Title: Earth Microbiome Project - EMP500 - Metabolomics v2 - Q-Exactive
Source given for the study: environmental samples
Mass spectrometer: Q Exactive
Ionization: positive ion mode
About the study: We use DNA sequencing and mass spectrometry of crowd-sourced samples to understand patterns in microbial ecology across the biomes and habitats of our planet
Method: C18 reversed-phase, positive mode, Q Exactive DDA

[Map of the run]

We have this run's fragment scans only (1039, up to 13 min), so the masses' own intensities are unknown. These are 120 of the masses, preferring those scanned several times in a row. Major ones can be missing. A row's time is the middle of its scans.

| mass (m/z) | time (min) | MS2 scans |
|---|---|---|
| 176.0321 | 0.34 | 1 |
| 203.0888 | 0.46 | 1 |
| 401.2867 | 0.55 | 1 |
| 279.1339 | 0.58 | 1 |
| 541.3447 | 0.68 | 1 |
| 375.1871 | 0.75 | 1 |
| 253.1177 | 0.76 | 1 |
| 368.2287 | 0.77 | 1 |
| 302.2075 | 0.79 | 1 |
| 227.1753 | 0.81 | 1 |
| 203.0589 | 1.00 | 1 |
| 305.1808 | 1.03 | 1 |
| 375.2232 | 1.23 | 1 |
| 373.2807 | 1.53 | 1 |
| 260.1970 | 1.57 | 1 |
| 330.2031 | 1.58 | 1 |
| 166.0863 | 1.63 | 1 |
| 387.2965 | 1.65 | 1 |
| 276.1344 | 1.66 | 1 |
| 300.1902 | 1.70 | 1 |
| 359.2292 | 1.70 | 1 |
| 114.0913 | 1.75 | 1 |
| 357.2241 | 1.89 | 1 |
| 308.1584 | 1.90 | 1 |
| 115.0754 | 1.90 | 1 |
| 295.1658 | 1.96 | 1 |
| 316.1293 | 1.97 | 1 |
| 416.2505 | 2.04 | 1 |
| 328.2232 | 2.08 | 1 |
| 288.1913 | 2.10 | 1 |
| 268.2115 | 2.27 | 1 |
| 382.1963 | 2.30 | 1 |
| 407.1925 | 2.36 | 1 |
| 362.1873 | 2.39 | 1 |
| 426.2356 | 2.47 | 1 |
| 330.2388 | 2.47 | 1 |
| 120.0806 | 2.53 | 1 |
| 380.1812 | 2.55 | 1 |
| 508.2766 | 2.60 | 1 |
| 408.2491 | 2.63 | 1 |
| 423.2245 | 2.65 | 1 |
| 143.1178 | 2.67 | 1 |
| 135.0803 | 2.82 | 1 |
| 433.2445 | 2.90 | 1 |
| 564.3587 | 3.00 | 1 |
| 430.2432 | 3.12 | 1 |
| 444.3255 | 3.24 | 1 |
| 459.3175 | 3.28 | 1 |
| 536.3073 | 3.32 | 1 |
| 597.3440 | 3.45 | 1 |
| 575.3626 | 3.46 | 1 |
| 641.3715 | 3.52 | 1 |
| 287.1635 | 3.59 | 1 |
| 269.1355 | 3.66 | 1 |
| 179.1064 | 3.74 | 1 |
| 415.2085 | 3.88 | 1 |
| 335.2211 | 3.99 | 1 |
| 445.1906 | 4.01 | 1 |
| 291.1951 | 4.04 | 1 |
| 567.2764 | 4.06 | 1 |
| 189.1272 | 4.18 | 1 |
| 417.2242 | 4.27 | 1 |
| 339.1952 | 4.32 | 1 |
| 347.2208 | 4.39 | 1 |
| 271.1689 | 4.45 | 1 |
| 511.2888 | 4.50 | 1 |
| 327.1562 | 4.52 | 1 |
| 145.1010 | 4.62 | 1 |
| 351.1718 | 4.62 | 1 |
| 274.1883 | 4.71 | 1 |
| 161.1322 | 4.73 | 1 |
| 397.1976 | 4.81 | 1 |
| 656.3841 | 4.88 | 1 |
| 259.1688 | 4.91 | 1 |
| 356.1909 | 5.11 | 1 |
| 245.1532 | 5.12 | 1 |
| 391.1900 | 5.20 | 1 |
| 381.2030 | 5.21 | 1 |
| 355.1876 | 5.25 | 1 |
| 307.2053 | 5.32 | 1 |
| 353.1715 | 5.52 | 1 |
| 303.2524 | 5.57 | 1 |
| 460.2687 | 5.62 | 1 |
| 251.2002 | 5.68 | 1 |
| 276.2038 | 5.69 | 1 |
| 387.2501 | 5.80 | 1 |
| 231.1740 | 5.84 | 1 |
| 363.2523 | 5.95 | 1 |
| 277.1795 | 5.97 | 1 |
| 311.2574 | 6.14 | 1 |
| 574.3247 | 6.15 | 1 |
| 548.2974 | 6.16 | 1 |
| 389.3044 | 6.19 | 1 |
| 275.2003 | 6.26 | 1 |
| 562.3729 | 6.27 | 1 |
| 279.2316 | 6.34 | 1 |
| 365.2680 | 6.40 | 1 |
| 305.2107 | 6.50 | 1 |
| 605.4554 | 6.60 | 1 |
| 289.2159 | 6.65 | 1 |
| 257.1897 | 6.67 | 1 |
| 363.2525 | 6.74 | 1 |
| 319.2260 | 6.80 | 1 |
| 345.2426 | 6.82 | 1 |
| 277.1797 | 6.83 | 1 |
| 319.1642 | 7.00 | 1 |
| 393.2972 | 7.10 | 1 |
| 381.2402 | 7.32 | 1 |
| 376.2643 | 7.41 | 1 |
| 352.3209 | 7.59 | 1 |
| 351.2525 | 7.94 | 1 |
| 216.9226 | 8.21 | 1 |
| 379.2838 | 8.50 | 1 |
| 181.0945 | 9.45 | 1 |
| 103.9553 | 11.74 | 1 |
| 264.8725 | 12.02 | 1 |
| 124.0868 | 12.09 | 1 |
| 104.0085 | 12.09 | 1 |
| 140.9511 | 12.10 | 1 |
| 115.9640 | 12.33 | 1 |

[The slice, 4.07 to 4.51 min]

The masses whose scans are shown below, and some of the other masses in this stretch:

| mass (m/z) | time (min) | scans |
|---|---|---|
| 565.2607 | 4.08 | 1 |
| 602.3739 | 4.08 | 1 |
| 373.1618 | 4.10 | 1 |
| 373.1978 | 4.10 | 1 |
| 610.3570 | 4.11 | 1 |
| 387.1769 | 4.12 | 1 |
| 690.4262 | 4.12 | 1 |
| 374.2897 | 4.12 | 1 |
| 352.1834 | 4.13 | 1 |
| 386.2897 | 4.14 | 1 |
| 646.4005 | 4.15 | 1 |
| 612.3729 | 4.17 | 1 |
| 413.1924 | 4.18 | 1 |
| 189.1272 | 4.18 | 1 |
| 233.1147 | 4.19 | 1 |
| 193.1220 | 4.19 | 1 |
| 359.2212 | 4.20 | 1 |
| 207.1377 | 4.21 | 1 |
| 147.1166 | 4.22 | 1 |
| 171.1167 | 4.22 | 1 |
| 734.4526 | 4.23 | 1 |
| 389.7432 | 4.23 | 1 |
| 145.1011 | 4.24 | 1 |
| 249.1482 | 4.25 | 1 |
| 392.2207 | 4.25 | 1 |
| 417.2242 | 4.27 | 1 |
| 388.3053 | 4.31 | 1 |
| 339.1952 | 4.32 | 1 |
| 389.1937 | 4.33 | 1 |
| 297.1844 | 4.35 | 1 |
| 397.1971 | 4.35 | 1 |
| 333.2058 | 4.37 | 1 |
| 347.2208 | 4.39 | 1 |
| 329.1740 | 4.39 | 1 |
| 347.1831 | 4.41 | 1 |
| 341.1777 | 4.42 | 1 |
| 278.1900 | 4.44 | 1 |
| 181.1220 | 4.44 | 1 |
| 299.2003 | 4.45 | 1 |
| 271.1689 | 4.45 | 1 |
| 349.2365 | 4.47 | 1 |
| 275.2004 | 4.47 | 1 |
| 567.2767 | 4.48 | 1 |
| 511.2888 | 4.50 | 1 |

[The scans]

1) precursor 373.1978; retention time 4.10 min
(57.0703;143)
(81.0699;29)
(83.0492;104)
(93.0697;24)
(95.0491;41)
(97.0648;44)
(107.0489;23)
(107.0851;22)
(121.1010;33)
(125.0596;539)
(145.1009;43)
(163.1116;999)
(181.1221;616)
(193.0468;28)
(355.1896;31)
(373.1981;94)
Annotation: Best ion formula, uncertain: C20H30NaO5+. Another ion of the same compound would help confirm this.
Annotated peaks: m/z 373.1981 C20H30NaO5+ (precursor); m/z 181.1221 C11H17O2+; m/z 163.1116 C11H15O+; m/z 145.1009 C11H13+; m/z 125.0596 C7H9O2+; m/z 97.0648 C6H9O+; m/z 95.0491 C6H7O+; m/z 83.0492 C5H7O+; m/z 57.0703 C4H9+

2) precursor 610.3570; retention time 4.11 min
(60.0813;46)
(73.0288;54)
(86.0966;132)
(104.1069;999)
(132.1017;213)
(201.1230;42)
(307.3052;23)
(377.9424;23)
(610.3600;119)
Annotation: Fragments with one fitting formula: 132.1017 C6H14NO2+, 104.1069 C5H14NO+, 86.0966 C5H12N+, 73.0288 C3H5O2+. Commonly read as 104.1069 (choline), though other structures fit. Tentative formulas, best first: C32H52NO10+ 0.32. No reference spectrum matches.

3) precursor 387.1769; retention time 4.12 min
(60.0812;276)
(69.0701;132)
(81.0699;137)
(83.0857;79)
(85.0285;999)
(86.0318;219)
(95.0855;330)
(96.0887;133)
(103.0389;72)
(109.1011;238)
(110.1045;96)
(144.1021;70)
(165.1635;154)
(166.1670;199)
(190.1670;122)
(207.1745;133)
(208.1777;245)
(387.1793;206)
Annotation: Best ion formula, uncertain: C20H28NaO6+. A better scan would help confirm this.
Annotated peaks: m/z 387.1793 C20H28NaO6+ (precursor); m/z 207.1745 C14H23O+; m/z 165.1635 C12H21+; m/z 109.1011 C8H13+; m/z 103.0389 C4H7O3+; m/z 95.0855 C7H11+; m/z 85.0285 C4H5O2+; m/z 83.0857 C6H11+; m/z 81.0699 C6H9+; m/z 69.0701 C5H9+

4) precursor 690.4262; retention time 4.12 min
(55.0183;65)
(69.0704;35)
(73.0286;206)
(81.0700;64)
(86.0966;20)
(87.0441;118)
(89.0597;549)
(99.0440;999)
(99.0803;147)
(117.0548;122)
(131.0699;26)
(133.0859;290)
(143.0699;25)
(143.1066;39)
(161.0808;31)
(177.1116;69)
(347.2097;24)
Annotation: Ion C31H64NO15+, likely [M+NH4]+ of C31H60O15; structure open.
Annotated peaks: m/z 177.1116 C8H17O4+; m/z 133.0859 C6H13O3+; m/z 117.0548 C5H9O3+; m/z 99.0803 C6H11O+; m/z 99.0440 C5H7O2+; m/z 89.0597 C4H9O2+; m/z 87.0441 C4H7O2+; m/z 81.0700 C6H9+; m/z 73.0286 C3H5O2+; m/z 55.0183 C3H3O+
Ranked candidates for C31H60O15 [M+NH4]+: 0.19 C#CCOCCOCCOCCOCCOCCOCCOCCOCCOCCOCCOCCOCCOCCOCCO; 0.06 C=CC(=O)OCCOCCOCCOCCOCCOCCOCCOCCOCCOCCOCCOCCOCCOCC; 0.75 something else

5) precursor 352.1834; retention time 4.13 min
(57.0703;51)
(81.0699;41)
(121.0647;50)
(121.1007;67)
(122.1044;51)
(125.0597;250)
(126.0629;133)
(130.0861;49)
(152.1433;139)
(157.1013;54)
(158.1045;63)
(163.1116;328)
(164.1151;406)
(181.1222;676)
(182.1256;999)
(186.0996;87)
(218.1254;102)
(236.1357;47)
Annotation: Fragments with one fitting formula: 163.1116 C11H15O+, 157.1013 C12H13+, 152.1433 C10H18N+, 125.0597 C7H9O2+, 121.1007 C9H13+, 121.0647 C8H9O+, 57.0703 C4H9+. Formula: undetermined. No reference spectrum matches.

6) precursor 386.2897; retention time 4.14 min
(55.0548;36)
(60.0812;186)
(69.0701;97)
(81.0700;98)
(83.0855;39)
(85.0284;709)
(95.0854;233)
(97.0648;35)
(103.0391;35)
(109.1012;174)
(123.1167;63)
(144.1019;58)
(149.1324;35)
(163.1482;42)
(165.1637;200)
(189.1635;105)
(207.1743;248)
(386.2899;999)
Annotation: Level 3: CAR 14:1;O | C21H39NO5 | [M+H]+.
Annotated peaks: m/z 386.2899 C21H40NO5+ (precursor); m/z 207.1743 C14H23O+; m/z 189.1635 C14H21+; m/z 165.1637 C12H21+; m/z 163.1482 C12H19+; m/z 149.1324 C11H17+; m/z 144.1019 C7H14NO2+; m/z 123.1167 C9H15+; m/z 109.1012 C8H13+; m/z 103.0391 C4H7O3+; m/z 97.0648 C6H9O+; m/z 95.0854 C7H11+; m/z 85.0284 C4H5O2+; m/z 83.0855 C6H11+; m/z 81.0700 C6H9+; m/z 69.0701 C5H9+; m/z 60.0812 C3H10N+; m/z 55.0548 C4H7+

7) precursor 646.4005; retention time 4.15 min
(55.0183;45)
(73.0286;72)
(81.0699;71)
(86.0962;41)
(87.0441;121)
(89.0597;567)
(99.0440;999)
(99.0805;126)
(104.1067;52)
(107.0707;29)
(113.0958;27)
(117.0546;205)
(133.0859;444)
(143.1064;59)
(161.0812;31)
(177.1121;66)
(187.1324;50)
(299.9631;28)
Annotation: Ion C29H60NO14+, likely [M+NH4]+ of C29H56O14; structure open. Class: Carboxylic acids and derivatives.
Annotated peaks: m/z 187.1324 C10H19O3+; m/z 177.1121 C8H17O4+; m/z 143.1064 C8H15O2+; m/z 133.0859 C6H13O3+; m/z 117.0546 C5H9O3+; m/z 99.0805 C6H11O+; m/z 99.0440 C5H7O2+; m/z 89.0597 C4H9O2+; m/z 87.0441 C4H7O2+; m/z 81.0699 C6H9+; m/z 73.0286 C3H5O2+; m/z 55.0183 C3H3O+
Ranked candidates for C29H56O14 [M+NH4]+: 0.21 C#CCOCCOCCOCCOCCOCCOCCOCCOCCOCCOCCOCCOCCOCCO; 0.79 something else

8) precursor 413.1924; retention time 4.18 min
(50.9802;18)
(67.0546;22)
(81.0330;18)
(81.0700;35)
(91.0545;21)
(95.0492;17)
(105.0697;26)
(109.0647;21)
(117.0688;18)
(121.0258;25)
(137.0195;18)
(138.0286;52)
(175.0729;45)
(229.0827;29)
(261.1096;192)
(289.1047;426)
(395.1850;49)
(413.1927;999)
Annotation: Ion C22H30NaO6+, likely [M+Na]+ of C22H30O6; structure open.
Annotated peaks: m/z 413.1927 C22H30NaO6+ (precursor); m/z 289.1047 C14H18NaO5+; m/z 261.1096 C13H18NaO4+; m/z 229.0827 C12H14NaO3+; m/z 175.0729 C9H12NaO2+; m/z 121.0258 C5H6NaO2+; m/z 117.0688 C9H9+; m/z 109.0647 C7H9O+; m/z 105.0697 C8H9+; m/z 95.0492 C6H7O+; m/z 91.0545 C7H7+; m/z 81.0700 C6H9+; m/z 81.0330 C5H5O+; m/z 67.0546 C5H7+
Ranked candidates for C22H30O6 [M+Na]+: 0.23 Neoquassin, COC1=CC(C)C2CC3OC(O)CC4C(C)=C(OC)C(=O)C(C2(C)C1=O)C34C; 0.77 something else

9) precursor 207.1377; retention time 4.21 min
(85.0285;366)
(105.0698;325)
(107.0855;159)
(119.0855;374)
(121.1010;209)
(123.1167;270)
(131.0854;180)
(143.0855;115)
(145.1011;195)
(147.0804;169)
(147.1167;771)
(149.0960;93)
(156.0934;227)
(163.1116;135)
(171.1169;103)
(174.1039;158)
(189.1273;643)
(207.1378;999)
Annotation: Ion C13H19O2+, likely [M+H]+ of C13H18O2; structure open.
Annotated peaks: m/z 207.1378 C13H19O2+ (precursor); m/z 189.1273 C13H17O+ (loss of H2O); m/z 174.1039 C12H14O+•; m/z 171.1169 C13H15+ (loss of 2 H2O); m/z 163.1116 C11H15O+ (loss of C2H4O); m/z 156.0934 C12H12+•; m/z 149.0960 C10H13O+ (loss of C3H6O); m/z 147.1167 C11H15+ (loss of C2H4O2); m/z 147.0804 C10H11O+ (loss of C3H8O); m/z 145.1011 C11H13+ (loss of C2H6O2); m/z 143.0855 C11H11+; m/z 131.0854 C10H11+ (loss of C3H8O2); m/z 123.1167 C9H15+ (loss of C4H4O2); m/z 121.1010 C9H13+ (loss of C4H6O2); m/z 119.0855 C9H11+ (loss of C4H8O2); m/z 107.0855 C8H11+; m/z 105.0698 C8H9+; m/z 85.0285 C4H5O2+
Ranked candidates for C13H18O2 [M+H]+: 0.05 CC1=CCC2(O1)C(C)=CC(=O)CC2(C)C; 0.05 4-Oxo-b-ionone, CC(=O)C=CC1=C(C)C(=O)CCC1(C)C; 0.05 3,5,5-trimethyl-4-[(E)-3-oxobut-1-enyl]cyclohex-2-en-1-one, CC(=O)C=CC1C(C)=CC(=O)CC1(C)C; 0.03 C=C1C=CCC(C)(C)C1(O)C=CC(C)=O; 0.82 something else

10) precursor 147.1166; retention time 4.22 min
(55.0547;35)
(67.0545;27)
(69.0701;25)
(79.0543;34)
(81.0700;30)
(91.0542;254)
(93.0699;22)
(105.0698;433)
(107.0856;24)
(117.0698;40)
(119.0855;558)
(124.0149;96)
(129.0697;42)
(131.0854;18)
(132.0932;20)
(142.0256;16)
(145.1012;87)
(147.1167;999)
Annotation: Ion formula C11H15+; adduct and structure open.
Annotated peaks: m/z 147.1167 C11H15+ (precursor); m/z 119.0855 C9H11+ (loss of C2H4); m/z 117.0698 C9H9+ (loss of C2H6); m/z 107.0856 C8H11+ (loss of C3H4); m/z 105.0698 C8H9+ (loss of C3H6); m/z 91.0542 C7H7+ (loss of C4H8); m/z 81.0700 C6H9+ (loss of C5H6); m/z 79.0543 C6H7+ (loss of C5H8); m/z 69.0701 C5H9+ (loss of C6H6); m/z 67.0545 C5H7+ (loss of C6H8); m/z 55.0547 C4H7+ (loss of C7H8)

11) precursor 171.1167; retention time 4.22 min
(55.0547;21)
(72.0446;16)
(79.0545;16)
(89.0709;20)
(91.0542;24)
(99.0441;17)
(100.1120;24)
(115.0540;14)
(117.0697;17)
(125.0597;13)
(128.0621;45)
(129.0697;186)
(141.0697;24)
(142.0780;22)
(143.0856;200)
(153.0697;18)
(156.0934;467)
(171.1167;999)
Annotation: Appears at about the same time as scan 9, and together they fit one molecule, C13H18O2, as [M+H]+ there and [M+H-2H2O]+ here. The ion is then C13H15+.
Annotated peaks: m/z 171.1167 C13H15+ (precursor); m/z 156.0934 C12H12+•; m/z 143.0856 C11H11+ (loss of C2H4); m/z 141.0697 C11H9+ (loss of C2H6); m/z 129.0697 C10H9+ (loss of C3H6); m/z 91.0542 C7H7+ (loss of C6H8); m/z 55.0547 C4H7+

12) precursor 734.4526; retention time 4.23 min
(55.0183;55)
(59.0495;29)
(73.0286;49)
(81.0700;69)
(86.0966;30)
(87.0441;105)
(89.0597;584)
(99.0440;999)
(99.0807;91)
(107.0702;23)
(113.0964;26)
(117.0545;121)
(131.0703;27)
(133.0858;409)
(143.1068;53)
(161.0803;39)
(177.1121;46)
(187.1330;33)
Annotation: Ion C33H68NO16+, likely [M+NH4]+ of C33H64O16; structure open.
Annotated peaks: m/z 177.1121 C8H17O4+; m/z 143.1068 C8H15O2+; m/z 133.0858 C6H13O3+; m/z 117.0545 C5H9O3+; m/z 99.0807 C6H11O+; m/z 99.0440 C5H7O2+; m/z 89.0597 C4H9O2+; m/z 87.0441 C4H7O2+; m/z 81.0700 C6H9+; m/z 73.0286 C3H5O2+; m/z 55.0183 C3H3O+

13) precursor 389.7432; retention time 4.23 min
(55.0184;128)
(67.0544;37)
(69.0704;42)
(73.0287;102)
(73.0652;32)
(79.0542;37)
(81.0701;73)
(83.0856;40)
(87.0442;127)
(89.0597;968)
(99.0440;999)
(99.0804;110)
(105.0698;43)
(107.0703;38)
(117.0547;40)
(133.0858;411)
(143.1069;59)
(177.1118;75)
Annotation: Fragments with one fitting formula: 143.1069 C8H15O2+, 133.0858 C6H13O3+, 99.0804 C6H11O+, 99.0440 C5H7O2+, 89.0597 C4H9O2+, 87.0442 C4H7O2+, 81.0701 C6H9+, 73.0287 C3H5O2+. Commonly read as 133.0858 (polyethylene glycol unit), 89.0597 (polyethylene glycol unit), though other structures fit. Formula: undetermined. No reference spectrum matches.

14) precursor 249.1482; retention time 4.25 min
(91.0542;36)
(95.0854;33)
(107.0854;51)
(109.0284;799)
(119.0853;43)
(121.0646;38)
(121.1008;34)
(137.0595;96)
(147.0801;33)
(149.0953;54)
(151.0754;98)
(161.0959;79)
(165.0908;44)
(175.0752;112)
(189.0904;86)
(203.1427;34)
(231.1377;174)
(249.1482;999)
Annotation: Ion C15H21O3+, likely [M+H]+ of C15H20O3; structure open.
Annotated peaks: m/z 249.1482 C15H21O3+ (precursor); m/z 231.1377 C15H19O2+ (loss of H2O); m/z 203.1427 C14H19O+ (loss of CH2O2); m/z 189.0904 C12H13O2+ (loss of C3H8O); m/z 175.0752 C11H11O2+ (loss of C4H10O); m/z 165.0908 C10H13O2+ (loss of C5H8O); m/z 161.0959 C11H13O+ (loss of C4H8O2); m/z 151.0754 C9H11O2+ (loss of C6H10O); m/z 149.0953 C10H13O+; m/z 147.0801 C10H11O+; m/z 137.0595 C8H9O2+; m/z 121.1008 C9H13+; m/z 121.0646 C8H9O+; m/z 119.0853 C9H11+; m/z 109.0284 C6H5O2+; m/z 107.0854 C8H11+; m/z 95.0854 C7H11+; m/z 91.0542 C7H7+

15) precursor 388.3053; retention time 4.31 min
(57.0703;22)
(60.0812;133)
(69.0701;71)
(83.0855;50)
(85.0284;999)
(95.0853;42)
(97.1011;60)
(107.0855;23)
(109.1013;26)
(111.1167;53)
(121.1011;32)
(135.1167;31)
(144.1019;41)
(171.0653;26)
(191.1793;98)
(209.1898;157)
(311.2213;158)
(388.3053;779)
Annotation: Lipid: CAR 14:0;O (C21H41NO5, [M+H]+). Only the carbons, unsaturation and extra oxygens of the chain are known.
Annotated peaks: m/z 388.3053 C21H42NO5+ (precursor); m/z 311.2213 C18H31O4+; m/z 209.1898 C14H25O+; m/z 191.1793 C14H23+; m/z 144.1019 C7H14NO2+; m/z 111.1167 C8H15+; m/z 97.1011 C7H13+; m/z 95.0853 C7H11+; m/z 85.0284 C4H5O2+; m/z 83.0855 C6H11+; m/z 69.0701 C5H9+; m/z 60.0812 C3H10N+

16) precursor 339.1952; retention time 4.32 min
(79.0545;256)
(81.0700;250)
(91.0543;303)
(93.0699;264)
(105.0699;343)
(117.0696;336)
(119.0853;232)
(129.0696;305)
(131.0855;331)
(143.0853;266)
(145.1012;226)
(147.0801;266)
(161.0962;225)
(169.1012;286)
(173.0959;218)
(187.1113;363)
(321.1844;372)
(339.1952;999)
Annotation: Ion formula C22H27O3+; adduct and structure open.
Annotated peaks: m/z 339.1952 C22H27O3+ (precursor); m/z 321.1844 C22H25O2+ (loss of H2O); m/z 187.1113 C13H15O+; m/z 173.0959 C12H13O+; m/z 169.1012 C13H13+; m/z 161.0962 C11H13O+; m/z 147.0801 C10H11O+; m/z 145.1012 C11H13+; m/z 143.0853 C11H11+; m/z 131.0855 C10H11+; m/z 129.0696 C10H9+; m/z 119.0853 C9H11+; m/z 117.0696 C9H9+; m/z 105.0699 C8H9+; m/z 93.0699 C7H9+; m/z 91.0543 C7H7+; m/z 81.0700 C6H9+; m/z 79.0545 C6H7+

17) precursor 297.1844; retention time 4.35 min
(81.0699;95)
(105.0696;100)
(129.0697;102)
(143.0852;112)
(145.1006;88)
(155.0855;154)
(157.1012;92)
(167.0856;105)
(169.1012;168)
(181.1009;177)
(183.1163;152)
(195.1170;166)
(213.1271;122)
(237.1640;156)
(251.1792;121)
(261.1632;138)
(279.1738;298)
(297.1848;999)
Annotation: Ion formula C20H25O2+; adduct and structure open.
Annotated peaks: m/z 297.1848 C20H25O2+ (precursor); m/z 279.1738 C20H23O+ (loss of H2O); m/z 261.1632 C20H21+ (loss of 2 H2O); m/z 251.1792 C19H23+ (loss of CH2O2); m/z 237.1640 C18H21+ (loss of C2H4O2); m/z 213.1271 C15H17O+ (loss of C5H8O); m/z 195.1170 C15H15+; m/z 183.1163 C14H15+; m/z 181.1009 C14H13+; m/z 169.1012 C13H13+; m/z 167.0856 C13H11+; m/z 157.1012 C12H13+; m/z 155.0855 C12H11+; m/z 145.1006 C11H13+; m/z 143.0852 C11H11+; m/z 129.0697 C10H9+; m/z 105.0696 C8H9+; m/z 81.0699 C6H9+

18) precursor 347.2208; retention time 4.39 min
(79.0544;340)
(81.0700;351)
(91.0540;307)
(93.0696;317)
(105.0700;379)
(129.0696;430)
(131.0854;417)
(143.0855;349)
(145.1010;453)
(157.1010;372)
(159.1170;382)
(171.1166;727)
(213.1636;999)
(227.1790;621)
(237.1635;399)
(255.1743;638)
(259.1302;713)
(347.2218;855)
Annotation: Ion formula C21H31O4+; adduct and structure open.
Annotated peaks: m/z 347.2218 C21H31O4+ (precursor); m/z 255.1743 C18H23O+ (loss of C3H8O3); m/z 237.1635 C18H21+; m/z 227.1790 C17H23+; m/z 213.1636 C16H21+; m/z 171.1166 C13H15+; m/z 159.1170 C12H15+; m/z 157.1010 C12H13+; m/z 145.1010 C11H13+; m/z 143.0855 C11H11+; m/z 131.0854 C10H11+; m/z 129.0696 C10H9+; m/z 105.0700 C8H9+; m/z 93.0696 C7H9+; m/z 91.0540 C7H7+; m/z 81.0700 C6H9+; m/z 79.0544 C6H7+

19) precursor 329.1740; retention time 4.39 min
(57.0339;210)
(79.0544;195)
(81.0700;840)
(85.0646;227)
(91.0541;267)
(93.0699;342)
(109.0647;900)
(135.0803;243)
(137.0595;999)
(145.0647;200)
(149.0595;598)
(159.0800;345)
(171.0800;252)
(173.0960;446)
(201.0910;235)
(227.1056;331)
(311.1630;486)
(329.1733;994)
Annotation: Ion formula C20H25O4+; adduct and structure open.
Annotated peaks: m/z 329.1733 C20H25O4+ (precursor); m/z 311.1630 C20H23O3+ (loss of H2O); m/z 227.1056 C15H15O2+; m/z 201.0910 C13H13O2+; m/z 173.0960 C12H13O+; m/z 171.0800 C12H11O+; m/z 159.0800 C11H11O+; m/z 149.0595 C9H9O2+; m/z 145.0647 C10H9O+; m/z 137.0595 C8H9O2+; m/z 135.0803 C9H11O+; m/z 109.0647 C7H9O+; m/z 93.0699 C7H9+; m/z 91.0541 C7H7+; m/z 85.0646 C5H9O+; m/z 81.0700 C6H9+; m/z 79.0544 C6H7+; m/z 57.0339 C3H5O+

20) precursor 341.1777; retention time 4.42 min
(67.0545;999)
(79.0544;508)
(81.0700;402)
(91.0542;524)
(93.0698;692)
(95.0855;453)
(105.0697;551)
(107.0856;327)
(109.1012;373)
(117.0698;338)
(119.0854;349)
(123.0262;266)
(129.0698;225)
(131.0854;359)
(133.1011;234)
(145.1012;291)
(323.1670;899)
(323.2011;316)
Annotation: Best ion formula, uncertain: C18H29O4S+.
Annotated peaks: m/z 323.1670 C18H27O3S+ (loss of H2O); m/z 145.1012 C11H13+; m/z 133.1011 C10H13+; m/z 131.0854 C10H11+; m/z 129.0698 C10H9+; m/z 123.0262 C7H7S+; m/z 119.0854 C9H11+; m/z 117.0698 C9H9+; m/z 109.1012 C8H13+; m/z 107.0856 C8H11+; m/z 105.0697 C8H9+; m/z 95.0855 C7H11+; m/z 93.0698 C7H9+; m/z 91.0542 C7H7+; m/z 81.0700 C6H9+; m/z 79.0544 C6H7+; m/z 67.0545 C5H7+

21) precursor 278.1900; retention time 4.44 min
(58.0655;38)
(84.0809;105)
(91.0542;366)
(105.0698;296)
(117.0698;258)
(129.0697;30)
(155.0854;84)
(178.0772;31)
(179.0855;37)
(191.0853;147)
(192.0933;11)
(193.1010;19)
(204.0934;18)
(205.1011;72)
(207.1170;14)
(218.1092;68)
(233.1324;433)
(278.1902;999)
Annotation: C20H23N, seen as [M+H]+. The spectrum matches Amitriptyline, CN(C)CCC=C1c2ccccc2CCc2ccccc21 (MSI level 2). Belongs to Benzenoids / Dibenzocycloheptenes.
Annotated peaks: m/z 278.1902 C20H24N+ (precursor); m/z 233.1324 C18H17+ (loss of C2H7N); m/z 218.1092 C17H14+•; m/z 207.1170 C16H15+ (piece *C=C1c2ccccc2CCc2ccccc21); m/z 205.1011 C16H13+ (piece *C=C1c2ccccc2CCc2ccccc21); m/z 193.1010 C15H13+ (loss of C5H11N); m/z 191.0853 C15H11+ (loss of C5H13N); m/z 179.0855 C14H11+ (loss of C6H13N); m/z 155.0854 C12H11+; m/z 129.0697 C10H9+; m/z 117.0698 C9H9+; m/z 105.0698 C8H9+; m/z 91.0542 C7H7+ benzyl/tropylium; m/z 84.0809 C5H10N+; m/z 58.0655 C3H8N+ dimethyliminium

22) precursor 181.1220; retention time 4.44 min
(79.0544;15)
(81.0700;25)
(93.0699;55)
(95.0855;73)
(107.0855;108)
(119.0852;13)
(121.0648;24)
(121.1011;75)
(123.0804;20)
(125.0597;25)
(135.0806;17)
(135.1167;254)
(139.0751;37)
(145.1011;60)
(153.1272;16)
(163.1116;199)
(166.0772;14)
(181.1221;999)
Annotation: [M+H]+, C11H16O2, CC1(C)CCCC2(C)OC(=O)C=C12, Dihydroactinidiolide [level 2] A positional isomer or stereoisomer could give the same spectrum.
Annotated peaks: m/z 181.1221 C11H17O2+ (precursor); m/z 163.1116 C11H15O+ (loss of H2O); m/z 153.1272 C10H17O+ (loss of CO); m/z 145.1011 C11H13+ (loss of 2 H2O); m/z 139.0751 C8H11O2+ (loss of C3H6); m/z 135.1167 C10H15+ (loss of CH2O2); m/z 125.0597 C7H9O2+ (loss of C4H8); m/z 123.0804 C8H11O+ (loss of C3H6O); m/z 121.1011 C9H13+ (loss of C2H4O2); m/z 121.0648 C8H9O+ (loss of C3H8O); m/z 119.0852 C9H11+ (loss of C2H6O2); m/z 107.0855 C8H11+ (loss of C3H6O2); m/z 95.0855 C7H11+ (loss of C4H6O2); m/z 93.0699 C7H9+ (loss of C4H8O2); m/z 81.0700 C6H9+; m/z 79.0544 C6H7+

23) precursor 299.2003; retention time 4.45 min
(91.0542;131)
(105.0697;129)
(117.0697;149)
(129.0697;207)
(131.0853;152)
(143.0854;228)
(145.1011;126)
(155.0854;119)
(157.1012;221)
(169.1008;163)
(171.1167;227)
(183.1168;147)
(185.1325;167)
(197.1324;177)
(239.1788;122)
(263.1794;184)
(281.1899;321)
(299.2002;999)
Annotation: Ion formula C20H27O2+; adduct and structure open.
Annotated peaks: m/z 299.2002 C20H27O2+ (precursor); m/z 281.1899 C20H25O+ (loss of H2O); m/z 263.1794 C20H23+ (loss of 2 H2O); m/z 239.1788 C18H23+ (loss of C2H4O2); m/z 197.1324 C15H17+; m/z 185.1325 C14H17+; m/z 183.1168 C14H15+; m/z 171.1167 C13H15+; m/z 169.1008 C13H13+; m/z 157.1012 C12H13+; m/z 155.0854 C12H11+; m/z 145.1011 C11H13+; m/z 143.0854 C11H11+; m/z 131.0853 C10H11+; m/z 129.0697 C10H9+; m/z 117.0697 C9H9+; m/z 105.0697 C8H9+; m/z 91.0542 C7H7+

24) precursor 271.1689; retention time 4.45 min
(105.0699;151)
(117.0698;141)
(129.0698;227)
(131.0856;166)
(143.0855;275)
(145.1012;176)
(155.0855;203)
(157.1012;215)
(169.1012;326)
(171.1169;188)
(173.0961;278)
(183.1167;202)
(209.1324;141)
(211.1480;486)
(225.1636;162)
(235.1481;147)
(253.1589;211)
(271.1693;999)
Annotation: Ion formula C18H23O2+; adduct and structure open.
Annotated peaks: m/z 271.1693 C18H23O2+ (precursor); m/z 253.1589 C18H21O+ (loss of H2O); m/z 235.1481 C18H19+ (loss of 2 H2O); m/z 225.1636 C17H21+ (loss of CH2O2); m/z 211.1480 C16H19+ (loss of C2H4O2); m/z 209.1324 C16H17+ (loss of C2H6O2); m/z 183.1167 C14H15+ (loss of C4H8O2); m/z 173.0961 C12H13O+ (loss of C6H10O); m/z 171.1169 C13H15+; m/z 169.1012 C13H13+; m/z 157.1012 C12H13+; m/z 155.0855 C12H11+; m/z 145.1012 C11H13+; m/z 143.0855 C11H11+; m/z 131.0856 C10H11+; m/z 129.0698 C10H9+; m/z 117.0698 C9H9+; m/z 105.0699 C8H9+

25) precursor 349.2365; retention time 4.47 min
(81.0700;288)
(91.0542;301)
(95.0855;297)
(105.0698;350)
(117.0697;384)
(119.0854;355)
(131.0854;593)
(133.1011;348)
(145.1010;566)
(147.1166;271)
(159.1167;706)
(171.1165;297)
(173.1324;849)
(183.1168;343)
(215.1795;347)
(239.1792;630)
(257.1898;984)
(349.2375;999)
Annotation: Ion formula C21H33O4+; adduct and structure open.
Annotated peaks: m/z 349.2375 C21H33O4+ (precursor); m/z 257.1898 C18H25O+ (loss of C3H8O3); m/z 239.1792 C18H23+; m/z 215.1795 C16H23+; m/z 183.1168 C14H15+; m/z 173.1324 C13H17+; m/z 171.1165 C13H15+; m/z 159.1167 C12H15+; m/z 147.1166 C11H15+; m/z 145.1010 C11H13+; m/z 133.1011 C10H13+; m/z 131.0854 C10H11+; m/z 119.0854 C9H11+; m/z 117.0697 C9H9+; m/z 105.0698 C8H9+; m/z 95.0855 C7H11+; m/z 91.0542 C7H7+; m/z 81.0700 C6H9+

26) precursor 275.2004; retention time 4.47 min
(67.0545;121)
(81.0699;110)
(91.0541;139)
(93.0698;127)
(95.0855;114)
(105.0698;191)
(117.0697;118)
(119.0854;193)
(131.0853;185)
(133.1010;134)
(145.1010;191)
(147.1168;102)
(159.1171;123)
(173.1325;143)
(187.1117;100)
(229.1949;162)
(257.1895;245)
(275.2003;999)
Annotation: Ion formula C18H27O2+; adduct and structure open.
Annotated peaks: m/z 275.2003 C18H27O2+ (precursor); m/z 257.1895 C18H25O+ (loss of H2O); m/z 229.1949 C17H25+ (loss of CH2O2); m/z 187.1117 C13H15O+ (loss of C5H12O); m/z 173.1325 C13H17+; m/z 159.1171 C12H15+; m/z 147.1168 C11H15+; m/z 145.1010 C11H13+; m/z 133.1010 C10H13+; m/z 131.0853 C10H11+; m/z 119.0854 C9H11+; m/z 117.0697 C9H9+; m/z 105.0698 C8H9+; m/z 95.0855 C7H11+; m/z 93.0698 C7H9+; m/z 91.0541 C7H7+; m/z 81.0699 C6H9+; m/z 67.0545 C5H7+

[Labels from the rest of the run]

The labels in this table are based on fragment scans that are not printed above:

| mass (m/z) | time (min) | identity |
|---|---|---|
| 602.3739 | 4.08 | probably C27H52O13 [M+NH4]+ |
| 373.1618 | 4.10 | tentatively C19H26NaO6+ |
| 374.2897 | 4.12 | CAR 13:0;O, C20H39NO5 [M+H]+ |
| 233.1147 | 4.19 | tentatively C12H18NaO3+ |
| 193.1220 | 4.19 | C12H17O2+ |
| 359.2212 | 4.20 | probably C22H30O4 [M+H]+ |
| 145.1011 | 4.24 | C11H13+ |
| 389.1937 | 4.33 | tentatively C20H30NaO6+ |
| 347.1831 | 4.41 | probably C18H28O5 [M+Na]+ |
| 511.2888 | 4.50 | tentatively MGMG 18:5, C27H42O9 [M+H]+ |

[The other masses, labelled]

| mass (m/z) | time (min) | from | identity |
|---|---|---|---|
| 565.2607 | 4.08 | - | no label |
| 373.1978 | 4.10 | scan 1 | tentatively C20H30NaO5+ |
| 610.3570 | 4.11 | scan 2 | no label |
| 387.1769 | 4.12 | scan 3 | tentatively C20H28NaO6+ |
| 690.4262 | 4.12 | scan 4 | probably C31H60O15 [M+NH4]+ |
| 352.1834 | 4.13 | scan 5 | no label |
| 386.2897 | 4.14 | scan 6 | CAR 14:1;O, C21H39NO5 [M+H]+ |
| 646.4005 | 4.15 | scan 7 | probably C29H56O14 [M+NH4]+ |
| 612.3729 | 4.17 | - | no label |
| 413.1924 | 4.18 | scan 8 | probably C22H30O6 [M+Na]+ |
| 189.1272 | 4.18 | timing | probably [M+H-H2O]+ of the molecule that gives 207.1377 (C13H18O2) |
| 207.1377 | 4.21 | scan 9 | probably C13H18O2 [M+H]+ |
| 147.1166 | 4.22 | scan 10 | C11H15+ |
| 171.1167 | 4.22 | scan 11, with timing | probably [M+H-2H2O]+ of the molecule that gives 207.1377 (C13H18O2) |
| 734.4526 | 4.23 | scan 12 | probably C33H64O16 [M+NH4]+ |
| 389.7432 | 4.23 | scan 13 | no label |
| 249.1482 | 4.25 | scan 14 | probably C15H20O3 [M+H]+ |
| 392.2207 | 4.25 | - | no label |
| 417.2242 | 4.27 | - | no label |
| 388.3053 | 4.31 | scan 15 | CAR 14:0;O, C21H41NO5 [M+H]+ |
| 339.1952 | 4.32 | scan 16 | C22H27O3+ |
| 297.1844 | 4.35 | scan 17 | C20H25O2+ |
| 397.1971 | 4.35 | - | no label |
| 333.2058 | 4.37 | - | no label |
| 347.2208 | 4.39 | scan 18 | C21H31O4+ |
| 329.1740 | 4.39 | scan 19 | C20H25O4+ |
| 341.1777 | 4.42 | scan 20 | tentatively C18H29O4S+ |
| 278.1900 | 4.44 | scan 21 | putatively Amitriptyline, C20H23N [M+H]+ |
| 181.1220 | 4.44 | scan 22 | putatively Dihydroactinidiolide, C11H16O2 [M+H]+ |
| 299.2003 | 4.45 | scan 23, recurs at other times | C20H27O2+ (perhaps background, or a peak's tail) |
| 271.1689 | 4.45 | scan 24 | C18H23O2+ |
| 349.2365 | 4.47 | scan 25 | C21H33O4+ |
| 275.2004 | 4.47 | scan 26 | C18H27O2+ |
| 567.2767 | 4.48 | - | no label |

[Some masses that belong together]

- At 4.21 min, 3 masses probably come from one molecule, C13H18O2: 207.1377 [M+H]+, 189.1272 [M+H-H2O]+ and 171.1167 [M+H-2H2O]+.